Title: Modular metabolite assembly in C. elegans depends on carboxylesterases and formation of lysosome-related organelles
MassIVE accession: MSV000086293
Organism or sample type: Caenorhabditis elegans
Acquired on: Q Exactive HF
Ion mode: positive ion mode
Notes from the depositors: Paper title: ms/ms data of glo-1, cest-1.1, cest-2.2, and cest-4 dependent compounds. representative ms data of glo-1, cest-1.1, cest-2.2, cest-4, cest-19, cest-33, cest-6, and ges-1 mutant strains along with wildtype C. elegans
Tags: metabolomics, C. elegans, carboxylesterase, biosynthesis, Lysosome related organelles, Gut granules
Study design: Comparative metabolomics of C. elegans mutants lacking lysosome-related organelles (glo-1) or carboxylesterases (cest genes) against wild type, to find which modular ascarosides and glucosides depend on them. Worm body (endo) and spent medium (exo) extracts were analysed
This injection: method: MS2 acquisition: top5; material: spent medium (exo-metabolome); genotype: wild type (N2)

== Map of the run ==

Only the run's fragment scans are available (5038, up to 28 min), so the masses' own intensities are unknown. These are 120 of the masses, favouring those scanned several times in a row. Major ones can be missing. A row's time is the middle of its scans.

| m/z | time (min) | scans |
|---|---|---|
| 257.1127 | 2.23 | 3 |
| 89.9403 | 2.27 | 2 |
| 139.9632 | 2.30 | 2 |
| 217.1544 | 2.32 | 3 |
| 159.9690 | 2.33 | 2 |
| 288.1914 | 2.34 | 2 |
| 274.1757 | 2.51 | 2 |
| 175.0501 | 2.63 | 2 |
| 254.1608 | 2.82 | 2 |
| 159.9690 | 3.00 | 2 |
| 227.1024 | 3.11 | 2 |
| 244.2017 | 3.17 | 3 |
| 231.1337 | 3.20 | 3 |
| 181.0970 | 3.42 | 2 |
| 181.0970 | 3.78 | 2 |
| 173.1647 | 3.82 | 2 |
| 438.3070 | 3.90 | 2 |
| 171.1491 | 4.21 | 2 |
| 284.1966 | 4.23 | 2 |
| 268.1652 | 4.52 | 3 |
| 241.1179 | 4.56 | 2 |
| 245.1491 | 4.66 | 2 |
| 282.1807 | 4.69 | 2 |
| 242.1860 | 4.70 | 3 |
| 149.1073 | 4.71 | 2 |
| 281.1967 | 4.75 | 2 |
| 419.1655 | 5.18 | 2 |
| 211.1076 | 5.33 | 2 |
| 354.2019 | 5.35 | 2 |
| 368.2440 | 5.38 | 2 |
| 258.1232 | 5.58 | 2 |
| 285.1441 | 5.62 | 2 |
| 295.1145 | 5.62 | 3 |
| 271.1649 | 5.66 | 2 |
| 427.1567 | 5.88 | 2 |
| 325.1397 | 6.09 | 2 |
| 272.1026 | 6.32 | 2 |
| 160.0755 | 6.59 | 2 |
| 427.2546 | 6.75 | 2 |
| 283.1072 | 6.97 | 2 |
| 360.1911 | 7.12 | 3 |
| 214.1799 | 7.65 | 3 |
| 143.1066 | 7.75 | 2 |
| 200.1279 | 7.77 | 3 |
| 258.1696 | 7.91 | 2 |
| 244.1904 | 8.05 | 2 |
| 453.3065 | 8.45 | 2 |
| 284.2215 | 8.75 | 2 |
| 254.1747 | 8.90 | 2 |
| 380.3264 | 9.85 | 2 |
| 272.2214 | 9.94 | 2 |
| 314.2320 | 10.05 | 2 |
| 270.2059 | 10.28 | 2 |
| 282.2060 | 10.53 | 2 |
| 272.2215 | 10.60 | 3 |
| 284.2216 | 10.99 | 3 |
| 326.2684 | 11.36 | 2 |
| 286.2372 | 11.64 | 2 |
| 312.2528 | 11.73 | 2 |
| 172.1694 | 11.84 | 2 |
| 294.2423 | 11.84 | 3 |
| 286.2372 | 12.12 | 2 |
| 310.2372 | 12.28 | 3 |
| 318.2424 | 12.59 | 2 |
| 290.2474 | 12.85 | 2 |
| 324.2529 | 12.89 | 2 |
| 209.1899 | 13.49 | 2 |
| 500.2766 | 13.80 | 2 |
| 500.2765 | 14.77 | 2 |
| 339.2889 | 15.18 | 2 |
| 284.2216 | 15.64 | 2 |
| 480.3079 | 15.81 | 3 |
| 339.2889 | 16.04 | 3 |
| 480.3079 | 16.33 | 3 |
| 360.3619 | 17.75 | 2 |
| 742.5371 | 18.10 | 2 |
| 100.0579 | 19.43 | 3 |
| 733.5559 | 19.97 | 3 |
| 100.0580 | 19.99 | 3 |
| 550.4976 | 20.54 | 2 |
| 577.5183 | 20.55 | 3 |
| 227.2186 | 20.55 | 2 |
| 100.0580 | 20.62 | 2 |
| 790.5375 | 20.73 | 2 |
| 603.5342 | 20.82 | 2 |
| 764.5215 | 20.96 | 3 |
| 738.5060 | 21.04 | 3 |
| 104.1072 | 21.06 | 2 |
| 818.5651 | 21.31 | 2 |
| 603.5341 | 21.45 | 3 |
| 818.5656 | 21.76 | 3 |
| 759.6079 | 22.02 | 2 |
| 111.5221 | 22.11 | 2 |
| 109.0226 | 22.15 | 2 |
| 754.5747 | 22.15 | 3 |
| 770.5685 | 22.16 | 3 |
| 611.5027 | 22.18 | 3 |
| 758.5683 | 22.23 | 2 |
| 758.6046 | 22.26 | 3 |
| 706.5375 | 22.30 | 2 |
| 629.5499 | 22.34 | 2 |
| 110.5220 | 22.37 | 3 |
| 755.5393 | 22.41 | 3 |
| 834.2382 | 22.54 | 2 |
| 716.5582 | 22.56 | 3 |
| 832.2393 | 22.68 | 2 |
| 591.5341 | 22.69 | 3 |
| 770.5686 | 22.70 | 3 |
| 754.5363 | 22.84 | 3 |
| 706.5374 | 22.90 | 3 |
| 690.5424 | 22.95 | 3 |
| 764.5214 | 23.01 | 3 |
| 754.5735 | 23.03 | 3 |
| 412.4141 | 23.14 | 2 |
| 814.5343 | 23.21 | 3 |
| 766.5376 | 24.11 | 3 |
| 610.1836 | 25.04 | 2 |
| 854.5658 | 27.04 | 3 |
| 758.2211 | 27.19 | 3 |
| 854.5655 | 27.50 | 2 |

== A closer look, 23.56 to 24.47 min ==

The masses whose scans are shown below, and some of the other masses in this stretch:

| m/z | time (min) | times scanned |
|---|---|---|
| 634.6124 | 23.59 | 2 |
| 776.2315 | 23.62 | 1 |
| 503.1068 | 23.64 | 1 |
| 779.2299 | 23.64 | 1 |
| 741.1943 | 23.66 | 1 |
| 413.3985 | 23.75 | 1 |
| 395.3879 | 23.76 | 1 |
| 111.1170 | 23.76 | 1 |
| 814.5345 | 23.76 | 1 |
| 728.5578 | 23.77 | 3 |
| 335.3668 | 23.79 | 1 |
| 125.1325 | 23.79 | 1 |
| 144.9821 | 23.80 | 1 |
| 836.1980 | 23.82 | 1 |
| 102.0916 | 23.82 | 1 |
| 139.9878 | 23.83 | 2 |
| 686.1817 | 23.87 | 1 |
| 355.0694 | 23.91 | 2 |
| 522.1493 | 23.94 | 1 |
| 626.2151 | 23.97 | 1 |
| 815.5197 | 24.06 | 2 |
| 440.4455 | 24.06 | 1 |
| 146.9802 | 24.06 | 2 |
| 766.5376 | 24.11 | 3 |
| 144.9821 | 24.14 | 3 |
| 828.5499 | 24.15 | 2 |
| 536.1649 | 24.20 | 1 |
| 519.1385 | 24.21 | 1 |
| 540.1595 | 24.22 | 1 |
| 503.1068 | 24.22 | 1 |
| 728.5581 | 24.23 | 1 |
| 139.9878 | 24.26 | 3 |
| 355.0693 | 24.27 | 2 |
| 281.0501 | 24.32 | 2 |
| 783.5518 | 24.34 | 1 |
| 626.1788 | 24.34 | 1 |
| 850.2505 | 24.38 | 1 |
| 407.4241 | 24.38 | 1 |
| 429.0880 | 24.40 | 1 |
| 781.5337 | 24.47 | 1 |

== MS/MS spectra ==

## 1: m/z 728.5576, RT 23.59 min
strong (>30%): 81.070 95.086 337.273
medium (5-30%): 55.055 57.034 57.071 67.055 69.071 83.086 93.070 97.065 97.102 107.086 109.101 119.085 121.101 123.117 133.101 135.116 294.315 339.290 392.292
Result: The ion is C41H79NO7P+. Class: Glycerophospholipids.
Assigned peaks:
- 392.292: C24H40O4+•
- 339.290: C21H39O3+
- 135.116: C10H15+
- 133.101: C10H13+
- 123.117: C9H15+
- 121.101: C9H13+
- 119.085: C9H11+
- 109.101: C8H13+
- 107.086: C8H11+
- 97.102: C7H13+
- 97.065: C6H9O+
- 95.086: C7H11+
- 93.070: C7H9+
- 83.086: C6H11+
- 81.070: C6H9+
- 69.071: C5H9+
- 67.055: C5H7+
- 57.071: C4H9+
- 57.034: C3H5O+
- 55.055: C4H7+

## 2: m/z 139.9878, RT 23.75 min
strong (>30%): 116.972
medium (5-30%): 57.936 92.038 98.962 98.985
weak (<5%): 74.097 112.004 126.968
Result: Reads as inorganic or metal-containing ion.

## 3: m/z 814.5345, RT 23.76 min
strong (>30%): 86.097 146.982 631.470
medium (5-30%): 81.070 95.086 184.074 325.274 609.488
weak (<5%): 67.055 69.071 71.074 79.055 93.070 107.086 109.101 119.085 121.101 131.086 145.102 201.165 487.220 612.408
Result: Ion C45H78NNaO8P+, likely [M+Na]+ of C45H78NO8P; structure open. Class: Glycerophospholipids.
Assigned peaks:
- 325.274: C20H37O3+
- 146.982: C2H5NaO4P+
- 95.086: C7H11+
- 86.097: C5H12N+
- 81.070: C6H9+
- 67.055: C5H7+

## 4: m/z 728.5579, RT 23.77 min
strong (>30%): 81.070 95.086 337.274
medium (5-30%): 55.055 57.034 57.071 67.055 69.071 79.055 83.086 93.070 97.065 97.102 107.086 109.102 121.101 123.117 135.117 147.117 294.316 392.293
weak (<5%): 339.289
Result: The ion is C41H79NO7P+. Class: Glycerophospholipids.
Assigned peaks:
- 392.293: C20H43NO4P+
- 294.316: C20H40N+
- 147.117: C11H15+
- 135.117: C10H15+
- 123.117: C9H15+
- 121.101: C9H13+
- 109.102: C8H13+
- 107.086: C8H11+
- 97.102: C7H13+
- 97.065: C6H9O+
- 95.086: C7H11+
- 93.070: C7H9+
- 83.086: C6H11+
- 81.070: C6H9+
- 79.055: C6H7+
- 69.071: C5H9+
- 67.055: C5H7+
- 57.071: C4H9+
- 57.034: C3H5O+
- 55.055: C4H7+

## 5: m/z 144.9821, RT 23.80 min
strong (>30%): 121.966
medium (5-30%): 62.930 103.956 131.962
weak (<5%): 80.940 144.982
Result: Reads as inorganic or metal-containing ion.

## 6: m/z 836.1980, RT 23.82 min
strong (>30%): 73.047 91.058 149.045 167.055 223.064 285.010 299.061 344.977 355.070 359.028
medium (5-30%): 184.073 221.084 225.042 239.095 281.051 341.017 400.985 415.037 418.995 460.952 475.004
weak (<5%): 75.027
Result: Reads as siloxane background ion.

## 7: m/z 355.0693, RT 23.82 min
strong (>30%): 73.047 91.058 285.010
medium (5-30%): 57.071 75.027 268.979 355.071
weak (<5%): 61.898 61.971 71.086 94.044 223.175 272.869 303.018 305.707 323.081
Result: Reads as siloxane background ion.

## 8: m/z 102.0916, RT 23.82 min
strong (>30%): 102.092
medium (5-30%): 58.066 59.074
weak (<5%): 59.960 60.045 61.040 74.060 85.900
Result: Tentatively Glycine betaine aldehyde, C[N+](C)(C)CC=O or a related isomer (C5H12NO, [M]+).
Assigned peaks:
- 102.092: precursor
- 74.060: C3H8NO+
- 60.045: C2H6NO+
- 58.066: C3H8N+
Chance of each structure for C5H12NO [M]+:
- Glycine betaine aldehyde, C[N+](C)(C)CC=O (0.30)
- C=C(O)[N+](C)(C)C (in silico) (0.03)
- none of these (0.67)

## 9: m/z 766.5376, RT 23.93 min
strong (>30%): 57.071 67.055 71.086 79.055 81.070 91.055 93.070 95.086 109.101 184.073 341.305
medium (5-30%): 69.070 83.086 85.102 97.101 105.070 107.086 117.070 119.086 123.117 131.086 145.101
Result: The ion is C43H77NO8P+. Class: Glycerophospholipids.
Assigned peaks:
- 184.073: C5H15NO4P+
- 145.101: C11H13+
- 131.086: C10H11+
- 123.117: C9H15+
- 119.086: C9H11+
- 117.070: C9H9+
- 109.101: C8H13+
- 107.086: C8H11+
- 105.070: C8H9+
- 97.101: C7H13+
- 95.086: C7H11+
- 93.070: C7H9+
- 91.055: C7H7+
- 85.102: C6H13+
- 83.086: C6H11+
- 81.070: C6H9+
- 79.055: C6H7+
- 71.086: C5H11+
- 69.070: C5H9+
- 67.055: C5H7+
- 57.071: C4H9+

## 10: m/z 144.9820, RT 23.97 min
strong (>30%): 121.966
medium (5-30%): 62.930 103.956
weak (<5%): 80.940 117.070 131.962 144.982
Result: Reads as inorganic or metal-containing ion.

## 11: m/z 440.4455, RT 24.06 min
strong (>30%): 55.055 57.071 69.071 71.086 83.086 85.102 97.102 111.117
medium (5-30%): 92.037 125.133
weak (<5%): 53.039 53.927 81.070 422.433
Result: Ion formula probably C28H58NO2+.
Assigned peaks:
- 125.133: C9H17+
- 111.117: C8H15+
- 97.102: C7H13+
- 85.102: C6H13+
- 83.086: C6H11+
- 81.070: C6H9+
- 71.086: C5H11+
- 69.071: C5H9+
- 57.071: C4H9+
- 55.055: C4H7+

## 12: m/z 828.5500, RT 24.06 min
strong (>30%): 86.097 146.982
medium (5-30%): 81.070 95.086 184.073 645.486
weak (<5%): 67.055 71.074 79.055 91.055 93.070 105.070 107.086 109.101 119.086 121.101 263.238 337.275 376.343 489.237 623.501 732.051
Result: Ion C46H80NNaO8P+, likely [M+Na]+ of C46H80NO8P; structure open. Class: Glycerophospholipids.
Assigned peaks:
- 146.982: C2H5NaO4P+
- 95.086: C7H11+
- 86.097: C5H12N+
- 81.070: C6H9+

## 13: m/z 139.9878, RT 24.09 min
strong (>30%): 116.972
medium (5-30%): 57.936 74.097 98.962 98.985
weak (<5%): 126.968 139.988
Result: Reads as inorganic or metal-containing ion.

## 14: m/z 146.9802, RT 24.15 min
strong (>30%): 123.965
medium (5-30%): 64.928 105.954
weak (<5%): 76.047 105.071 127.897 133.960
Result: Reads as magnesium adduct ion (MgC2H4N2O2Cl+).

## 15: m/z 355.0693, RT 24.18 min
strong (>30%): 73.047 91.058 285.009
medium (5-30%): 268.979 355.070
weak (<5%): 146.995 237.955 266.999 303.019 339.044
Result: Reads as siloxane background ion.

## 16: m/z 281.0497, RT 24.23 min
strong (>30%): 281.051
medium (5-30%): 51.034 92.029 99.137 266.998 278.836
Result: Reads as siloxane background ion. This scan alone may not settle the call.

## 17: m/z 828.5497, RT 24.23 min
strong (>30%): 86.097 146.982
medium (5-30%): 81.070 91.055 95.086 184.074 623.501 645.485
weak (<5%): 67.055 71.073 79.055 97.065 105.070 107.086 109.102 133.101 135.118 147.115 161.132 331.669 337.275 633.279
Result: Ion C46H80NNaO8P+, likely [M+Na]+ of C46H80NO8P; structure open. Class: Glycerophospholipids.
Assigned peaks:
- 645.485: C34H71NaO7P+
- 146.982: C2H5NaO4P+
- 95.086: C7H11+
- 91.055: C7H7+
- 86.097: C5H12N+
- 81.070: C6H9+
- 67.055: C5H7+

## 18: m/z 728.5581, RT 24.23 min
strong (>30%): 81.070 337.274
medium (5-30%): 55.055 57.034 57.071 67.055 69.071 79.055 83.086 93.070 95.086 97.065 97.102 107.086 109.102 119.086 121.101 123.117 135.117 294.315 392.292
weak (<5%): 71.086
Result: The ion is C41H79NO7P+. Class: Glycerophospholipids.
Assigned peaks:
- 135.117: C10H15+
- 123.117: C9H15+
- 121.101: C9H13+
- 119.086: C9H11+
- 109.102: C8H13+
- 107.086: C8H11+
- 97.102: C7H13+
- 97.065: C6H9O+
- 95.086: C7H11+
- 93.070: C7H9+
- 83.086: C6H11+
- 81.070: C6H9+
- 79.055: C6H7+
- 71.086: C5H11+
- 69.071: C5H9+
- 67.055: C5H7+
- 57.071: C4H9+
- 57.034: C3H5O+
- 55.055: C4H7+

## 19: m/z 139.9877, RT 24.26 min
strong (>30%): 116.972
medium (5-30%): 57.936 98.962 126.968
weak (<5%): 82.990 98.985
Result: Reads as inorganic or metal-containing ion.

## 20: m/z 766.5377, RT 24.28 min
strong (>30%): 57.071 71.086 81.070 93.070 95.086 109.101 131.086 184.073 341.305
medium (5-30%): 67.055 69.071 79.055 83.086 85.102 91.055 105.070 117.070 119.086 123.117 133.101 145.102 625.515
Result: The ion is C43H77NO8P+. Class: Glycerophospholipids.
Assigned peaks:
- 145.102: C11H13+
- 133.101: C10H13+
- 131.086: C10H11+
- 123.117: C9H15+
- 119.086: C9H11+
- 117.070: C9H9+
- 109.101: C8H13+
- 105.070: C8H9+
- 95.086: C7H11+
- 93.070: C7H9+
- 91.055: C7H7+
- 85.102: C6H13+
- 83.086: C6H11+
- 81.070: C6H9+
- 79.055: C6H7+
- 71.086: C5H11+
- 69.071: C5H9+
- 67.055: C5H7+
- 57.071: C4H9+

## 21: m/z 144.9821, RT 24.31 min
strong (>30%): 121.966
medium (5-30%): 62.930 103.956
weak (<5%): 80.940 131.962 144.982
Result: Reads as inorganic or metal-containing ion.

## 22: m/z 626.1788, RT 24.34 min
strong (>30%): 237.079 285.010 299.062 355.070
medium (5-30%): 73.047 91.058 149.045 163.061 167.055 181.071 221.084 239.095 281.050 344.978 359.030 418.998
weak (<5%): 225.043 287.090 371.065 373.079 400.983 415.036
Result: Reads as siloxane background ion.

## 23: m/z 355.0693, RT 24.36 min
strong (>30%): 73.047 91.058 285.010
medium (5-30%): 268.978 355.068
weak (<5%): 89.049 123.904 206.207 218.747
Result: Reads as siloxane background ion.

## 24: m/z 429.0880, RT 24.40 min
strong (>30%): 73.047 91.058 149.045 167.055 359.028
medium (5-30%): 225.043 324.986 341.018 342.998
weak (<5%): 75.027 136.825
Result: Reads as siloxane background ion.

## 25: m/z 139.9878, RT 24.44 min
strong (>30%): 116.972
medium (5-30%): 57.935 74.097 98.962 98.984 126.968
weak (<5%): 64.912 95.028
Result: Reads as nickel adduct ion (NiC4H6N2+).

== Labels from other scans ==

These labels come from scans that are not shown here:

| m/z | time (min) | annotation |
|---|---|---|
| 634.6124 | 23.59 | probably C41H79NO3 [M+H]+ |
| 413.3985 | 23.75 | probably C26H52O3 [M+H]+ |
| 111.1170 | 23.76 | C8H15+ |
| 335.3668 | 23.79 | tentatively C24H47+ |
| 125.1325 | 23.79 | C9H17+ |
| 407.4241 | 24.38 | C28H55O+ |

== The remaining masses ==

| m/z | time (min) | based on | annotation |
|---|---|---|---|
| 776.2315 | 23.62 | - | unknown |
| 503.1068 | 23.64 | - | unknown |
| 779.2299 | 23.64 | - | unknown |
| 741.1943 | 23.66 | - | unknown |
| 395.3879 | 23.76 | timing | probably [M+H-H2O]+ of the molecule that gives 413.3985 (C26H52O3) |
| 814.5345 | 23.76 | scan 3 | probably C45H78NO8P [M+Na]+ |
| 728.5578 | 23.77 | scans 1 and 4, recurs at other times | C41H79NO7P+ (perhaps background, or a peak's tail) |
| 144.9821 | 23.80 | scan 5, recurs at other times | probably an inorganic or metal-containing ion (perhaps background, or a peak's tail) |
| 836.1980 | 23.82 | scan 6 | probably a siloxane background ion |
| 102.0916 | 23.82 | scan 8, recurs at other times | tentatively Glycine betaine aldehyde or an isomer, C5H12NO [M]+ (perhaps background, or a peak's tail) |
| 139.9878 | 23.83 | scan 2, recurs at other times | probably an inorganic or metal-containing ion (perhaps background, or a peak's tail) |
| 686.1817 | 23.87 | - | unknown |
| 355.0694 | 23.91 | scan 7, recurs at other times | probably a siloxane background ion (perhaps background, or a peak's tail) |
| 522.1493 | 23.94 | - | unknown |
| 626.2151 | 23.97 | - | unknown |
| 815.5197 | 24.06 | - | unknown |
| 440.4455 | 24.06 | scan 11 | tentatively C28H58NO2+ |
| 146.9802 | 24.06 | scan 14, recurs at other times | probably a magnesium adduct ion (perhaps background, or a peak's tail) |
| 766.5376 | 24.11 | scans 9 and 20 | C43H77NO8P+ |
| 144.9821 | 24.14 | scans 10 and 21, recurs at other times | probably an inorganic or metal-containing ion (perhaps background, or a peak's tail) |
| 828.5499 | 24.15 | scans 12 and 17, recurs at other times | probably C46H80NO8P [M+Na]+ (perhaps background, or a peak's tail) |
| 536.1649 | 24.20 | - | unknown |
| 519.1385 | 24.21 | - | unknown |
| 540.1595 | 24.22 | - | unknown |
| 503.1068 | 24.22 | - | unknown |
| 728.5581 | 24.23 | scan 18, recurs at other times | C41H79NO7P+ (perhaps background, or a peak's tail) |
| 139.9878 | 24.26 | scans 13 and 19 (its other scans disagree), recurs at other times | probably an inorganic or metal-containing ion (perhaps background, or a peak's tail) |
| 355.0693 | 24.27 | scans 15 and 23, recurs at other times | probably a siloxane background ion (perhaps background, or a peak's tail) |
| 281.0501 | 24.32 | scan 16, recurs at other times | probably a siloxane background ion (perhaps background, or a peak's tail) |
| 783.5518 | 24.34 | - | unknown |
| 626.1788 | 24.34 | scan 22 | probably a siloxane background ion |
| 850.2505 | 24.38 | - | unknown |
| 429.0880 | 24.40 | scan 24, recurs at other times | probably a siloxane background ion (perhaps background, or a peak's tail) |
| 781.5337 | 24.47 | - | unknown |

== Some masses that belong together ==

- At 23.75 min, 2 masses probably come from one molecule, C26H52O3: 413.3985 [M+H]+ and 395.3879 [M+H-H2O]+.